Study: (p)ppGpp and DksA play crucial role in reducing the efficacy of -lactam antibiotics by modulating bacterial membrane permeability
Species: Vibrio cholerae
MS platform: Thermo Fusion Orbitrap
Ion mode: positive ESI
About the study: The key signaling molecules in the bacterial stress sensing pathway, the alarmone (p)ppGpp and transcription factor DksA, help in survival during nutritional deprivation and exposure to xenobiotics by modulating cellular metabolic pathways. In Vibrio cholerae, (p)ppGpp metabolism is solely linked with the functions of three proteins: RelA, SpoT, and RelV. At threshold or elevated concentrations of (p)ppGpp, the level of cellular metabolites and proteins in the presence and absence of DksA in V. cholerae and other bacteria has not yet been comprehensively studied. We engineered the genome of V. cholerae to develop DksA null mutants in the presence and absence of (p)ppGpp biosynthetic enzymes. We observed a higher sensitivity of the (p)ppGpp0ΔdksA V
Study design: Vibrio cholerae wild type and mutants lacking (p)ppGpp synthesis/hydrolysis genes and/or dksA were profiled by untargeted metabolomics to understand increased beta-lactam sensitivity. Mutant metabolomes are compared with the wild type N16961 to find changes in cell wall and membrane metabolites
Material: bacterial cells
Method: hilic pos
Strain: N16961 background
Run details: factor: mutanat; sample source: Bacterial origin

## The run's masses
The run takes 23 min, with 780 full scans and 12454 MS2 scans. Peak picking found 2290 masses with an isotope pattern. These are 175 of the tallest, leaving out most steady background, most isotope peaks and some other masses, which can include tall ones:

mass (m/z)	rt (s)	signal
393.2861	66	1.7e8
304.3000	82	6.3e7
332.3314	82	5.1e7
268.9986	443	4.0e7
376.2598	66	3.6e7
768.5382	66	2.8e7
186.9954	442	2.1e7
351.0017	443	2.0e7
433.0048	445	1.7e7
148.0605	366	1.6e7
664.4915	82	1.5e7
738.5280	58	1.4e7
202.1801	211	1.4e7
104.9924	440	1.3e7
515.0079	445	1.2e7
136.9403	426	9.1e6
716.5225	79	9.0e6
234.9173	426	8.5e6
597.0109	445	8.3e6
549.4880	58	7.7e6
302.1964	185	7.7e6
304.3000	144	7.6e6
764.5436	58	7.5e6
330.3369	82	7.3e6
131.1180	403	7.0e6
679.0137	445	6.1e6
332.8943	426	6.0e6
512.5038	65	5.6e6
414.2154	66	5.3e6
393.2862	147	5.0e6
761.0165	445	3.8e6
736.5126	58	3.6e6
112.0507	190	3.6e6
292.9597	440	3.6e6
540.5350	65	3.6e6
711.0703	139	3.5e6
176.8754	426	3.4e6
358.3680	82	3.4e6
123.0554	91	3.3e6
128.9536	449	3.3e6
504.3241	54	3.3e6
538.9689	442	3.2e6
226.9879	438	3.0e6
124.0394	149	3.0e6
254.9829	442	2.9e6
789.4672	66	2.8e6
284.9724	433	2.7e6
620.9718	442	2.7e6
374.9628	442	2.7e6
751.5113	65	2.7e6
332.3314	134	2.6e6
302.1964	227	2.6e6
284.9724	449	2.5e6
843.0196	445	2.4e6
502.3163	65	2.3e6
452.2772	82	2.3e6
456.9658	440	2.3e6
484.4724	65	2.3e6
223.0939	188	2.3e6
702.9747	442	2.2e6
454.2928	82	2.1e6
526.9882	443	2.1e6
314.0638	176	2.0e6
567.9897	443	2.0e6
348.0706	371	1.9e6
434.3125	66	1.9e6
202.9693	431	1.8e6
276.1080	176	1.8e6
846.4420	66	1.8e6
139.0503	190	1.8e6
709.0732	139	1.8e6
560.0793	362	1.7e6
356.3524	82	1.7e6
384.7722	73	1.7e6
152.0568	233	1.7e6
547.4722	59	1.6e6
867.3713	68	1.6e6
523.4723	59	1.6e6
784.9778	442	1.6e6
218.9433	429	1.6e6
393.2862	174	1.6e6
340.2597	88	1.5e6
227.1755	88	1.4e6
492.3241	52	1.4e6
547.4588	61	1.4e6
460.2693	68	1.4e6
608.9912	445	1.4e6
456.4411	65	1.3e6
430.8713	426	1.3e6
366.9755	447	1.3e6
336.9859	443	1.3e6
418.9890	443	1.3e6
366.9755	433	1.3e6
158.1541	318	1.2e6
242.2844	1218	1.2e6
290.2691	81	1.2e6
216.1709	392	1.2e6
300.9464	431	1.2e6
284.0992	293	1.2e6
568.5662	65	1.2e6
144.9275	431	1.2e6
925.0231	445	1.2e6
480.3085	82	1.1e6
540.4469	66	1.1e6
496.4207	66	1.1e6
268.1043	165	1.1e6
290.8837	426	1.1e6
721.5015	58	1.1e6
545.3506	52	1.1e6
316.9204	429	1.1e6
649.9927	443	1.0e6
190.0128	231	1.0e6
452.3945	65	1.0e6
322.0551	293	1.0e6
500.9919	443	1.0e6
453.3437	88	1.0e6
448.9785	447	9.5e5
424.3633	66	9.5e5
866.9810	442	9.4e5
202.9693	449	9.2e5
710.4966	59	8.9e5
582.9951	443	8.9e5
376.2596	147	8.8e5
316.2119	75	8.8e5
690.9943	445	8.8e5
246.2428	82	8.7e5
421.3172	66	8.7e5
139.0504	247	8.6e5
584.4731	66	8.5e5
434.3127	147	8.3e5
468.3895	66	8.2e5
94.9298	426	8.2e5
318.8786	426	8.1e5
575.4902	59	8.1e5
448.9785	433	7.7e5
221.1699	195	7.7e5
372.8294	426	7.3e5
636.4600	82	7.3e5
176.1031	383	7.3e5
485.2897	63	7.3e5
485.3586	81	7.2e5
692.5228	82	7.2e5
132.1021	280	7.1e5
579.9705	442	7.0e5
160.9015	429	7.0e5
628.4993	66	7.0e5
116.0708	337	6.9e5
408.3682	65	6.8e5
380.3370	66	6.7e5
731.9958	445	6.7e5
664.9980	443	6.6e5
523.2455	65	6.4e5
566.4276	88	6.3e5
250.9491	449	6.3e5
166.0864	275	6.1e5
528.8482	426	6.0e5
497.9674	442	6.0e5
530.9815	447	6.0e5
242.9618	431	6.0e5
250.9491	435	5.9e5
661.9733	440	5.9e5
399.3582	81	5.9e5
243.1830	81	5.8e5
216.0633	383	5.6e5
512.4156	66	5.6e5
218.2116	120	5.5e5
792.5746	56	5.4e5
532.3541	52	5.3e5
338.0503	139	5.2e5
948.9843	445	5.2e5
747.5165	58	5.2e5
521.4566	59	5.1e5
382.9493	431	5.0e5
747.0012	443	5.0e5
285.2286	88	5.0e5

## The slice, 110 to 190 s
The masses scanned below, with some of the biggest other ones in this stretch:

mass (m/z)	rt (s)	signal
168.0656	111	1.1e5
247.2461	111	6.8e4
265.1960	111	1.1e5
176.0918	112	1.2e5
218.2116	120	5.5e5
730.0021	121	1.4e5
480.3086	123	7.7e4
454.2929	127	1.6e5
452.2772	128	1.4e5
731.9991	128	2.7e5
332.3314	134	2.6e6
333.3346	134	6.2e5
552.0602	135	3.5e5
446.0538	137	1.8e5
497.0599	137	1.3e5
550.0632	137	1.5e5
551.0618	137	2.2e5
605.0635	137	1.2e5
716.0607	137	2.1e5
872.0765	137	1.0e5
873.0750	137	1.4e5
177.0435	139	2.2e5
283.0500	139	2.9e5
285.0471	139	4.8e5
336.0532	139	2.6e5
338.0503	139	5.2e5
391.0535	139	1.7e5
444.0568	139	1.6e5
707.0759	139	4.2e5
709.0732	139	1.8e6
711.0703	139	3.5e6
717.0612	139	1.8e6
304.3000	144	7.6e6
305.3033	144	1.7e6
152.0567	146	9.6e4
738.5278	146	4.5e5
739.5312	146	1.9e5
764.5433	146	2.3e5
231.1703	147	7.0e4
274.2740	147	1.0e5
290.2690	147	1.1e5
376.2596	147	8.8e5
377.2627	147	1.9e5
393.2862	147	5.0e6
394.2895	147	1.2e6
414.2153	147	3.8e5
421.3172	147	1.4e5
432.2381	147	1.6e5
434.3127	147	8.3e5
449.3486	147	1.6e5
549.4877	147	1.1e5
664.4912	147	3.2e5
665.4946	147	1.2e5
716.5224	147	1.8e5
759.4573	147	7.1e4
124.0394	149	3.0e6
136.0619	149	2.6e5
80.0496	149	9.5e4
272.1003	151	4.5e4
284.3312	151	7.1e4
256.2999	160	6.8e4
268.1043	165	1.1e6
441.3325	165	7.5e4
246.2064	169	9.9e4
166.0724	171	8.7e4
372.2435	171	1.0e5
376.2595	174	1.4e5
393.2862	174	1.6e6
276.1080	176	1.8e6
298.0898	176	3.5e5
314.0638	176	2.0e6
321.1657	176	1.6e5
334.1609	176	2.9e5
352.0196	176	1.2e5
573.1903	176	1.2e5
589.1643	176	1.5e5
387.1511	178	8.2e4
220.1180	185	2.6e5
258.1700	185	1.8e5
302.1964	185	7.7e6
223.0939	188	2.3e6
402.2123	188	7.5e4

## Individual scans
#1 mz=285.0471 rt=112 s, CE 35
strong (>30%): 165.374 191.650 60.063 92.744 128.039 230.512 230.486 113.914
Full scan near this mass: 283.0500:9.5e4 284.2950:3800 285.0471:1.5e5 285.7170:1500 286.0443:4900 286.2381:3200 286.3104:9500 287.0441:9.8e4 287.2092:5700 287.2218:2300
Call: Best ion formula, uncertain: C10H13N4O2S2+. This scan alone may not settle the call. Some main peaks are unassigned, so the spectrum may be mixed.

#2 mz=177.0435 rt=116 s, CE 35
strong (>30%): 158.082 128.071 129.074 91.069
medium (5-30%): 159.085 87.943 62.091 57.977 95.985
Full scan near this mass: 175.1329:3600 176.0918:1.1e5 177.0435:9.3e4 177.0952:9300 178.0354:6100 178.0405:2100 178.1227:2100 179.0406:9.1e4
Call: Unknown.

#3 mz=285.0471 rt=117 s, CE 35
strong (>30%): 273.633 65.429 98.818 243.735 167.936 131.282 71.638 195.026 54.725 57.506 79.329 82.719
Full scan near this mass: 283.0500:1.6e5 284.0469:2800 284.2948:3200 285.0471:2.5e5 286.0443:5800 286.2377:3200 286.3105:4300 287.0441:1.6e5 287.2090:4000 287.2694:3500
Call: Best ion formula, uncertain: C10H13N4O2S2+. This scan alone may not settle the call. Some main peaks are unassigned, so the spectrum may be mixed.

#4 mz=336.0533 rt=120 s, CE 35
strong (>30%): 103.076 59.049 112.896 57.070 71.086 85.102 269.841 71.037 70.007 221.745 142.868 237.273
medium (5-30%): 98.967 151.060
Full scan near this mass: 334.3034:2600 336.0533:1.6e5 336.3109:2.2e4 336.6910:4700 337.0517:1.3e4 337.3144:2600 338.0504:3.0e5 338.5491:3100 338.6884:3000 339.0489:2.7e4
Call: Best ion formula, uncertain: C11H15KN5O3S+. Another ion of the same compound would help confirm this.
Peak formulas, by exact mass: 103.076: C5H11O2+; 98.967: C2H4KS+; 85.102: C6H13+; 71.086: C5H11+; 59.049: C3H7O+; 57.070: C4H9+

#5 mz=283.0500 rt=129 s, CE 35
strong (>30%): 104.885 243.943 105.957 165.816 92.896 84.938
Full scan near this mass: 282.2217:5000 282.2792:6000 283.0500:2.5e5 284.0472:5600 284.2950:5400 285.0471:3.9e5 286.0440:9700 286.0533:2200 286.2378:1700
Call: Likely inorganic or metal-containing ion.

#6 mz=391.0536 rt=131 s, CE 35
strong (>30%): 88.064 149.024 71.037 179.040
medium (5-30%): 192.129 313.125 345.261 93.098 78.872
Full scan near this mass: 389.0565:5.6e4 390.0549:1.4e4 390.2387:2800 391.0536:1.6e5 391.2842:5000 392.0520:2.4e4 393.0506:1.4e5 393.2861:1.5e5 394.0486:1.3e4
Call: Candidate ion formulas, none certain: C16H15N4O4S2+ 0.10.

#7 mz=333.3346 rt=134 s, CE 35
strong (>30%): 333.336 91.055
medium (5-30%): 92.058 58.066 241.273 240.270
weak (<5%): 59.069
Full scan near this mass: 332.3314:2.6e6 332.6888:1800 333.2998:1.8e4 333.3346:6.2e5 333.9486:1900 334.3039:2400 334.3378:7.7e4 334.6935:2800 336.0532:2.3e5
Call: [M]+ of C23H42N; probably Benzyl-dimethyl-tetradecylammonium, CCCCCCCCCCCCCC[N+](C)(C)Cc1ccccc1 or a near isomer. Likely class: Benzene and substituted derivatives. The selected precursor is its M+1 isotope peak.

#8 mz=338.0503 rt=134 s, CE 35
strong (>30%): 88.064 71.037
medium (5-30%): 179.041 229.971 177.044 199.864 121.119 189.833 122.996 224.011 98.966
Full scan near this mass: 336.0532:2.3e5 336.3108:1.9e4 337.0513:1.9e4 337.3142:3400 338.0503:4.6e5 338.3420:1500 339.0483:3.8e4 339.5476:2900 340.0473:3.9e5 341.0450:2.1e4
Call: Likely inorganic or metal-containing ion. This scan alone may not settle the call.

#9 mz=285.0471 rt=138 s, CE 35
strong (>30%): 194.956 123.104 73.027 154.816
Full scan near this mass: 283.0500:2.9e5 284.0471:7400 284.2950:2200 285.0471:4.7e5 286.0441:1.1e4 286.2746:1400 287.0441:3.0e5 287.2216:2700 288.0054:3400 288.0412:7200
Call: [M+H]+ of C10H12N4O2S2; best candidate, uncertain: Sulfaethidole, CCc1nnc(NS(=O)(=O)c2ccc(N)cc2)s1. This scan alone may not settle the call.
Structure candidates for C10H12N4O2S2 [M+H]+, most likely first: Sulfaethidole, CCc1nnc(NS(=O)(=O)c2ccc(N)cc2)s1 0.56; something else 0.44

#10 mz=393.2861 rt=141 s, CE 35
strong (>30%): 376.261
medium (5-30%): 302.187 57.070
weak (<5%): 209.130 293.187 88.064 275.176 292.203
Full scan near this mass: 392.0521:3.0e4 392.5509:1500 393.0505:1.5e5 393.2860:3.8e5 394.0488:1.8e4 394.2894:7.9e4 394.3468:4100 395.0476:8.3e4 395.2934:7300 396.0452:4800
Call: [M+NH4]+ of C21H33N3O3; best candidate, uncertain: CC(C)(C)C(=O)Nc1cc(NC(=O)C(C)(C)C)cc(NC(=O)C(C)(C)C)c1. Likely class: Benzene and substituted derivatives.
Peak formulas, by exact mass: 376.261: C21H34N3O3+ (NH3 lost); 209.130: C11H17N2O2+; 57.070: C4H9+
Structure candidates for C21H33N3O3 [M+NH4]+, most likely first: CC(C)(C)C(=O)Nc1cc(NC(=O)C(C)(C)C)cc(NC(=O)C(C)(C)C)c1 0.65; N-[3,5-bis(2-methylbutanoylamino)phenyl]-2-methylbutanamide, CCC(C)C(=O)Nc1cc(NC(=O)C(C)CC)cc(NC(=O)C(C)CC)c1 0.05; something else 0.30

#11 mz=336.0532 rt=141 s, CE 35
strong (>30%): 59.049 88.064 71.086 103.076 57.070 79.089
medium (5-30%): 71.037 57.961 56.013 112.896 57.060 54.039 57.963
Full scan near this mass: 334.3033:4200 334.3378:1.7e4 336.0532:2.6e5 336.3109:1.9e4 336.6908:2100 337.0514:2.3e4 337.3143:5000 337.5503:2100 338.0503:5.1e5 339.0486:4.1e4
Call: Not annotated.

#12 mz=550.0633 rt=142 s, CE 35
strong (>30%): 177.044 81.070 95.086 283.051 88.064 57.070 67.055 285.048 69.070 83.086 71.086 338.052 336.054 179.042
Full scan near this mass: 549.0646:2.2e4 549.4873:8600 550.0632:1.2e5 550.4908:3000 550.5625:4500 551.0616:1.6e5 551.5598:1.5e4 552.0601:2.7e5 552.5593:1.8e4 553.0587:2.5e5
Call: Unknown.

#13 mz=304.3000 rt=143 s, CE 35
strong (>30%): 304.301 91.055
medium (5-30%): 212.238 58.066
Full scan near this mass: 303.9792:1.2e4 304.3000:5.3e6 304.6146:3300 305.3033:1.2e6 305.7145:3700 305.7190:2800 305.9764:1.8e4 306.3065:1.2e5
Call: Benzododecinium, CCCCCCCCCCCC[N+](C)(C)Cc1ccccc1 or a close isomer (C21H38N, [M]+). Likely class: Benzene and substituted derivatives.
Peak formulas, by exact mass: 304.301: C21H38N+ (precursor); 212.238: C14H30N+ (C7H8 lost); 91.055: C7H7+; 58.066: C3H8N+

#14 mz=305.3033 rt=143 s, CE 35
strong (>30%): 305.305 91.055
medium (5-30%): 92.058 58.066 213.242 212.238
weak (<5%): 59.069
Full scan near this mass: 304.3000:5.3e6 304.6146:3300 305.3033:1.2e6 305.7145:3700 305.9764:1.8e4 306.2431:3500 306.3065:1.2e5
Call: Ion formula C21H38N+; adduct and structure open. Likely class: Benzene and substituted derivatives. The selected precursor is its M+1 isotope peak.

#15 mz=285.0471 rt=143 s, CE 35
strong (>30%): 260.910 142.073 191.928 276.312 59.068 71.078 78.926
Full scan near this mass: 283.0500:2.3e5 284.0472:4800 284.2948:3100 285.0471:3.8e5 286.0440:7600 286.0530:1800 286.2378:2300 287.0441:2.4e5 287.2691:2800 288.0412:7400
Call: Best ion formula, uncertain: C10H13N4O2S2+. This scan alone may not settle the call. Some main peaks are unassigned, so the spectrum may be mixed.

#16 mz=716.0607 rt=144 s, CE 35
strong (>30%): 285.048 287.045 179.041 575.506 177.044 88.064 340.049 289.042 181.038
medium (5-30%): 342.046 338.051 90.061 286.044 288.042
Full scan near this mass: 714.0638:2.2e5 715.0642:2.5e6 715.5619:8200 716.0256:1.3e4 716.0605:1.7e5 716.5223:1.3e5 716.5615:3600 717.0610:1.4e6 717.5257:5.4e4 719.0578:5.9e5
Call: Unknown.

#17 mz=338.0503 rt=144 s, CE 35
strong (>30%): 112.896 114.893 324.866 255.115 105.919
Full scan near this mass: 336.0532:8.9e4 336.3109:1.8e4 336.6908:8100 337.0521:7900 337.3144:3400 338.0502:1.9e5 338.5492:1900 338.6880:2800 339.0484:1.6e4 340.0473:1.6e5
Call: Likely inorganic or metal-containing ion.

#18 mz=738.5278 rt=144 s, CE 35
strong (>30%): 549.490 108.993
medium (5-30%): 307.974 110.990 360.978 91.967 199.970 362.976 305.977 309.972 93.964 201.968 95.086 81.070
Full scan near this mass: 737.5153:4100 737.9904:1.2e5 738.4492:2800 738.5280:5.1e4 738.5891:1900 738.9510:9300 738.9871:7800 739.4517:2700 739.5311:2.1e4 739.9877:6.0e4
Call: Likely formula C38H73O10P ([M+NH4]+, ion C38H77NO10P+). Likely class: Glycerophospholipids. The spectrum may be mixed.
Peak formulas, by exact mass: 549.490: C35H65O4+; 95.086: C7H11+; 81.070: C6H9+

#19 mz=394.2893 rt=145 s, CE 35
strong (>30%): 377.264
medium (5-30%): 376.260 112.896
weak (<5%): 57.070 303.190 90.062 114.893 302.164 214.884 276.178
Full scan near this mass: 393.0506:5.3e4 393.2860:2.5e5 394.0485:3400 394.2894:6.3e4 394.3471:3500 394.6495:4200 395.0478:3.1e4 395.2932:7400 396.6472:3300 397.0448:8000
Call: Best ion formula, uncertain: C21H37N4O3+. The selected precursor is its M+1 isotope peak.

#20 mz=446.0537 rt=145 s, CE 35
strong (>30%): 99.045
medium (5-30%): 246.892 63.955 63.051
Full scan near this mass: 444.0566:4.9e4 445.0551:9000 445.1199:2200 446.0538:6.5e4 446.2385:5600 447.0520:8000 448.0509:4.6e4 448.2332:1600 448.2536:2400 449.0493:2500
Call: [M+H]+ of C20H20BrN3O2S; best candidate, uncertain: O=S(=O)(NCCNCC=Cc1ccc(Br)cc1)c1cccc2cnccc12.
Peak formulas, by exact mass: 99.045: C5H7O2+
Structure candidates for C20H20BrN3O2S [M+H]+, most likely first: O=S(=O)(NCCNCC=Cc1ccc(Br)cc1)c1cccc2cnccc12 0.60; something else 0.40

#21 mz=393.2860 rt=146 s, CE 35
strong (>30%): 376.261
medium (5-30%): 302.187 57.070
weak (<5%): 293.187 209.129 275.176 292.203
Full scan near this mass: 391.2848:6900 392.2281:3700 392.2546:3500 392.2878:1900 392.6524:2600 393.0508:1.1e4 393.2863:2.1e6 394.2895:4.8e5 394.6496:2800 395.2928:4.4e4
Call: [M+NH4]+ of C21H33N3O3; best candidate, uncertain: CC(C)(C)C(=O)Nc1cc(NC(=O)C(C)(C)C)cc(NC(=O)C(C)(C)C)c1. Likely class: Benzene and substituted derivatives.
Peak formulas, by exact mass: 376.261: C21H34N3O3+ (NH3 lost); 293.187: C16H25N2O3+; 57.070: C4H9+
Structure candidates for C21H33N3O3 [M+NH4]+, most likely first: CC(C)(C)C(=O)Nc1cc(NC(=O)C(C)(C)C)cc(NC(=O)C(C)(C)C)c1 0.66; N-[3,5-bis(2-methylbutanoylamino)phenyl]-2-methylbutanamide, CCC(C)C(=O)Nc1cc(NC(=O)C(C)CC)cc(NC(=O)C(C)CC)c1 0.05; something else 0.29

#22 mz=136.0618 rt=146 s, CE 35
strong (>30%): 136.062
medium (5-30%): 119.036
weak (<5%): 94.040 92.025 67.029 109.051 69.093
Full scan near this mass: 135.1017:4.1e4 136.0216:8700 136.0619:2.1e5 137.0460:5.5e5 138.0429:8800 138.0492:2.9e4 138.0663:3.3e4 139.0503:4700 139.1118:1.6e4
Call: Level 2: Adenine | C5H5N5 | [M+H]+ | n1cnc2nc[nH]c2c1N. Compound class: Organoheterocyclic compounds / Imidazopyrimidines.
Peak formulas, by exact mass: 136.062: C5H6N5+ (precursor); 119.036: C5H3N4+ (NH3 lost); 109.051: C4H5N4+ (HCN lost); 94.040: C4H4N3+ (CH2N2 lost); 92.025: C4H2N3+ (CH4N2 lost); 67.029: C3H3N2+ (C2H3N3 lost)

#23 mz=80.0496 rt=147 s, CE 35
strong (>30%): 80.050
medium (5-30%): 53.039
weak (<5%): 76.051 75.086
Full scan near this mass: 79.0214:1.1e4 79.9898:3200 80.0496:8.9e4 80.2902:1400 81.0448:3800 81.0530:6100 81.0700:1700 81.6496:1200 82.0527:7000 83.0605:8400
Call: Ion formula C5H6N+; adduct and structure open. Possibly formed in the source.
Peak formulas, by exact mass: 80.050: C5H6N+ (precursor); 53.039: C4H5+ (HCN lost)

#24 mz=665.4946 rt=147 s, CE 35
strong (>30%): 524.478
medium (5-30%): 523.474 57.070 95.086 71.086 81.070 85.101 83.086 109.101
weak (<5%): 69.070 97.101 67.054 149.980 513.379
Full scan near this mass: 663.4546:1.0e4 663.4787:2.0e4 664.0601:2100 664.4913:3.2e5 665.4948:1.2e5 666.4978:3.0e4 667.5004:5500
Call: Ion formula C35H71NO8P+; adduct and structure open. The selected precursor is its M+1 isotope peak.

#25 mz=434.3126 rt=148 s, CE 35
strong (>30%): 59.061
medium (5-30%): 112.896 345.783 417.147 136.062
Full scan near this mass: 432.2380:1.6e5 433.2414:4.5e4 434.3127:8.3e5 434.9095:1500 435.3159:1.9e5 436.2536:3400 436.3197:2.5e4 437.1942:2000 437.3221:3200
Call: Best ion formula, uncertain: C23H40N5O3+. Another ion of the same compound would help confirm this.
Peak formulas, by exact mass: 136.062: C5H6N5+; 59.061: C2H7N2+

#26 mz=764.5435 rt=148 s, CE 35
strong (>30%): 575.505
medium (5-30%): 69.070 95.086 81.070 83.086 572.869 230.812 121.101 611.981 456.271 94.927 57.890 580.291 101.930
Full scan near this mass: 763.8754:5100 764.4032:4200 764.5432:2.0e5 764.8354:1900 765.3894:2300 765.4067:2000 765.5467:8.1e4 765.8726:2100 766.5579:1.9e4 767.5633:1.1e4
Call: Fragments are those of a phosphatidylglycerol (or its isomer BMP). Mass fits PG 34:2, C40H75O10P, as [M+NH4]+.
Peak formulas, by exact mass: 575.505: C37H67O4+; 121.101: C9H13+; 95.086: C7H11+; 83.086: C6H11+; 81.070: C6H9+; 69.070: C5H9+

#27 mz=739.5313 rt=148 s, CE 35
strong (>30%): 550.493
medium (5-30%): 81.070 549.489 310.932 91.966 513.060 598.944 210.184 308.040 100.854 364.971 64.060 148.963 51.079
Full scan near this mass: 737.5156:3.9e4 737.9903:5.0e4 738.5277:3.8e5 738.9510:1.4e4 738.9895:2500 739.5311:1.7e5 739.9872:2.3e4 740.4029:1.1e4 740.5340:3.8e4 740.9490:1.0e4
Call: Ion formula C38H77NO10P+; adduct and structure open. The selected precursor is its M+1 isotope peak.

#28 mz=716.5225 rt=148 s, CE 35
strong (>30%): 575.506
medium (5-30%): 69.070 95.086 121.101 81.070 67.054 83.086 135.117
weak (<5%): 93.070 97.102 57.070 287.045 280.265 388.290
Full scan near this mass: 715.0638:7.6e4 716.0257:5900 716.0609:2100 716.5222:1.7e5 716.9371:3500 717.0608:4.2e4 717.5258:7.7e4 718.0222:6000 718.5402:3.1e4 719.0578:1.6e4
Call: phosphatidylethanolamine; PE 34:2; C39H74NO8P; [M+H]+.
Peak formulas, by exact mass: 575.506: C37H67O4+; 135.117: C10H15+; 121.101: C9H13+; 97.102: C7H13+; 95.086: C7H11+; 93.070: C7H9+; 83.086: C6H11+; 81.070: C6H9+; 69.070: C5H9+; 67.054: C5H7+

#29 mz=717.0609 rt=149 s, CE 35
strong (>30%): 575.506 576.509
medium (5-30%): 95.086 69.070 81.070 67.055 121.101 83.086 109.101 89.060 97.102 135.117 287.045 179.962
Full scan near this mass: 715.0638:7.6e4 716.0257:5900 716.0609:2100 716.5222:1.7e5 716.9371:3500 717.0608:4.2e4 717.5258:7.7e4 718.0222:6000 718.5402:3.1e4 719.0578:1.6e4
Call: Unassigned. The spectrum may be mixed.

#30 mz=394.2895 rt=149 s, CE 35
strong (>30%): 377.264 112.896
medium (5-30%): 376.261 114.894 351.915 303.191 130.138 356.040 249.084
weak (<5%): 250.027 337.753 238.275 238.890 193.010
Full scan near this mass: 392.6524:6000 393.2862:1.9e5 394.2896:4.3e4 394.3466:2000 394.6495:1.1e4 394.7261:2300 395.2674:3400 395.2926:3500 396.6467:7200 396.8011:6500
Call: Best ion formula, uncertain: C21H37N4O3+. The selected precursor is its M+1 isotope peak.

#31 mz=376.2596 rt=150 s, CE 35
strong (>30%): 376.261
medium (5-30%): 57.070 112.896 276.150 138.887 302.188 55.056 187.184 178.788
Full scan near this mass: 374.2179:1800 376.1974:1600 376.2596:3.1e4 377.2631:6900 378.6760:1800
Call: Comes out with scan 10, and the two masses fit one molecule, C21H33N3O3, as [M+NH4]+ there and [M+H]+ here. The ion is then C21H34N3O3+.

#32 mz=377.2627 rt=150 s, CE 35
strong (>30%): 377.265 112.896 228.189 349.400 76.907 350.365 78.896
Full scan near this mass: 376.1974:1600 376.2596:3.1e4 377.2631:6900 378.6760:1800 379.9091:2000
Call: Best ion formula, uncertain: C21H34N3O3+. The selected precursor is its M+1 isotope peak.

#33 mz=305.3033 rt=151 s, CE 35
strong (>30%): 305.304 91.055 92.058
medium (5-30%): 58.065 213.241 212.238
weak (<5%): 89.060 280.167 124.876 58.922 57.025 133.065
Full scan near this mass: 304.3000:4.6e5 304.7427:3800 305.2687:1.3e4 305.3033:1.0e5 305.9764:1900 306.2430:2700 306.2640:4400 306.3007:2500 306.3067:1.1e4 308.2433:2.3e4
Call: Benzododecinium, CCCCCCCCCCCC[N+](C)(C)Cc1ccccc1 or a close isomer (C21H38N, [M]+). Likely class: Benzene and substituted derivatives. The selected precursor is its M+1 isotope peak.

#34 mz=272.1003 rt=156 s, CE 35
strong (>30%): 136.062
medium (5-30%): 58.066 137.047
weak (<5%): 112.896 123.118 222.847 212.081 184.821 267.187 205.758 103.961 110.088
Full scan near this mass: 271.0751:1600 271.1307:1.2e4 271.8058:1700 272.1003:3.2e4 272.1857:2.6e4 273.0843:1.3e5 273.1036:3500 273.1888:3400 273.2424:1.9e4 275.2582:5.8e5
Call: Unassigned.

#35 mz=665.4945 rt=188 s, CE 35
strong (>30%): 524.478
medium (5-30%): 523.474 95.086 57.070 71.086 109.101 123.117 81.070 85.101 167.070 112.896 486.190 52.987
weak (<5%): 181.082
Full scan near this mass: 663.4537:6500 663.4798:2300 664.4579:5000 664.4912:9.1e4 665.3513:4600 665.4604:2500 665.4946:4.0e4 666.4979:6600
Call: Ion formula C35H71NO8P+; adduct and structure open. The selected precursor is its M+1 isotope peak.

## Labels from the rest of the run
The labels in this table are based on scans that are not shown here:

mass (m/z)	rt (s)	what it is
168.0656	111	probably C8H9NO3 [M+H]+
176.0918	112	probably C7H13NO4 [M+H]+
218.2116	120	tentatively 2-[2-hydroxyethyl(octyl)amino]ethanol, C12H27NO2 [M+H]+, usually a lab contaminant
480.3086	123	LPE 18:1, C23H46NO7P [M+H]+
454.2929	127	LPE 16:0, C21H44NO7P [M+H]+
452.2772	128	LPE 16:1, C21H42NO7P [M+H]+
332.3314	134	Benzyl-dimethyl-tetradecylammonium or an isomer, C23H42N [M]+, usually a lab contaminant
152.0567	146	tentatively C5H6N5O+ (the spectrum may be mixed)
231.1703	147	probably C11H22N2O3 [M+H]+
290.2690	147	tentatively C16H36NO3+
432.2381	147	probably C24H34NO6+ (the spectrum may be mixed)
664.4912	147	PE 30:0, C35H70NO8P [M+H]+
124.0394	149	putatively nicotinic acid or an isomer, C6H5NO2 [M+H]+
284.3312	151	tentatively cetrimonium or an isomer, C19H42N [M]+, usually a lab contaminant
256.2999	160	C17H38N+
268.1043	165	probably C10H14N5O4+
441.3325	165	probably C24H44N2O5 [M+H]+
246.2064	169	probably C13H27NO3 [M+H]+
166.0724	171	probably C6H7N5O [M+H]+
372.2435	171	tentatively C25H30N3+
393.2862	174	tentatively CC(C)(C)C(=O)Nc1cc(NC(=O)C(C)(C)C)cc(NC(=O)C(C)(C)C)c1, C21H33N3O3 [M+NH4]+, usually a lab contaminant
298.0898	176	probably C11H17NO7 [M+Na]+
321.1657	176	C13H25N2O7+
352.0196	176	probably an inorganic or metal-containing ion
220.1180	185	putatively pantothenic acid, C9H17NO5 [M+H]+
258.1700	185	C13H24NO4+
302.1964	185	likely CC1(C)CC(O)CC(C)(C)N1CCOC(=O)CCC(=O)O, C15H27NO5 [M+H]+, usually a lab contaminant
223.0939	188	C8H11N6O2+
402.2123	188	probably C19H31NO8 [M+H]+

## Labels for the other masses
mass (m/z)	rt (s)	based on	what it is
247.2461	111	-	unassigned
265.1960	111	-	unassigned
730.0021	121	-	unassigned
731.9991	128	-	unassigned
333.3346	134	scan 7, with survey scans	probably an isotope peak of 332.3314
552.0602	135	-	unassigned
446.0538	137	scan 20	tentatively O=S(=O)(NCCNCC=Cc1ccc(Br)cc1)c1cccc2cnccc12, C20H20BrN3O2S [M+H]+
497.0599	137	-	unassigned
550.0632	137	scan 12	unassigned
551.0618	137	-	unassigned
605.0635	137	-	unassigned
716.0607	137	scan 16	unassigned
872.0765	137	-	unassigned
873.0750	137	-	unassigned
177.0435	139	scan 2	unassigned
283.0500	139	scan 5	probably an inorganic or metal-containing ion
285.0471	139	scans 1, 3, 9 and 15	tentatively Sulfaethidole, C10H12N4O2S2 [M+H]+, often an added standard
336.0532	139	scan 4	tentatively C11H15KN5O3S+
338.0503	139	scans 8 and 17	probably an inorganic or metal-containing ion
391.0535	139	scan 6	unassigned
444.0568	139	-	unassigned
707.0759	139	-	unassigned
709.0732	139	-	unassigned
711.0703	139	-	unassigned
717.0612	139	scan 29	unassigned
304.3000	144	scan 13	Benzododecinium or an isomer, C21H38N [M]+, usually a lab contaminant
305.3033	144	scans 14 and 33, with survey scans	probably an isotope peak of 304.3000
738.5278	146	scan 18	probably C38H73O10P [M+NH4]+ (the spectrum may be mixed)
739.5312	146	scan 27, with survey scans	probably an isotope peak of 738.5278
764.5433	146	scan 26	PG 34:2 or its isomer BMP, C40H75O10P [M+NH4]+
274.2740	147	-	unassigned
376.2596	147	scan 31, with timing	probably [M+H]+ of the molecule that gives 393.2862 (C21H33N3O3), usually a lab contaminant
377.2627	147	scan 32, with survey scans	probably an isotope peak of 376.2596
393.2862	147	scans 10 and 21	tentatively CC(C)(C)C(=O)Nc1cc(NC(=O)C(C)(C)C)cc(NC(=O)C(C)(C)C)c1, C21H33N3O3 [M+NH4]+, usually a lab contaminant
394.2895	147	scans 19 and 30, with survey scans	probably an isotope peak of 393.2862
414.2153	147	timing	probably [M+K]+ of the molecule that gives 393.2862 (C21H33N3O3), usually a lab contaminant
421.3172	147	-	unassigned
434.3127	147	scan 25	tentatively C23H40N5O3+
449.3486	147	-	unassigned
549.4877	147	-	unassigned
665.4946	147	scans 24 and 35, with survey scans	probably an isotope peak of 664.4912
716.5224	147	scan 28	PE 34:2, C39H74NO8P [M+H]+
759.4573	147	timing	probably [M+K]+ of the molecule that gives 738.5278 (C38H73O10P)
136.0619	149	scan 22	putatively Adenine, C5H5N5 [M+H]+
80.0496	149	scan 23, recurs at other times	C5H6N+ (perhaps background, or a peak's tail)
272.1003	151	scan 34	unassigned
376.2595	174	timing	probably [M+H]+ of the molecule that gives 393.2862 (C21H33N3O3), usually a lab contaminant
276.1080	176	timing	probably [M+H]+ of the molecule that gives 298.0898 (C11H17NO7)
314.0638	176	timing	probably [M+K]+ of the molecule that gives 298.0898 (C11H17NO7)
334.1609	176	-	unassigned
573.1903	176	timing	probably [2M+Na]+ of the molecule that gives 298.0898 (C11H17NO7)
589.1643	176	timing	probably [2M+K]+ of the molecule that gives 298.0898 (C11H17NO7)
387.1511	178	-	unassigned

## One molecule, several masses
- At 146 s, 2 masses probably come from one molecule, C38H73O10P: 738.5278 [M+NH4]+ and 759.4573 [M+K]+.
- At 147 s, 3 masses probably come from one molecule, tentatively CC(C)(C)C(=O)Nc1cc(NC(=O)C(C)(C)C)cc(NC(=O)C(C)(C)C)c1 (C21H33N3O3), usually a lab contaminant: 393.2862 [M+NH4]+, 376.2596 [M+H]+ and 414.2153 [M+K]+.
- At 174 s, 2 masses probably come from one molecule, tentatively CC(C)(C)C(=O)Nc1cc(NC(=O)C(C)(C)C)cc(NC(=O)C(C)(C)C)c1 (C21H33N3O3), usually a lab contaminant: 393.2862 [M+NH4]+ and 376.2595 [M+H]+.
- At 176 s, 5 masses probably come from one molecule, C11H17NO7: 298.0898 [M+Na]+, 276.1080 [M+H]+, 314.0638 [M+K]+, 573.1903 [2M+Na]+ and 589.1643 [2M+K]+.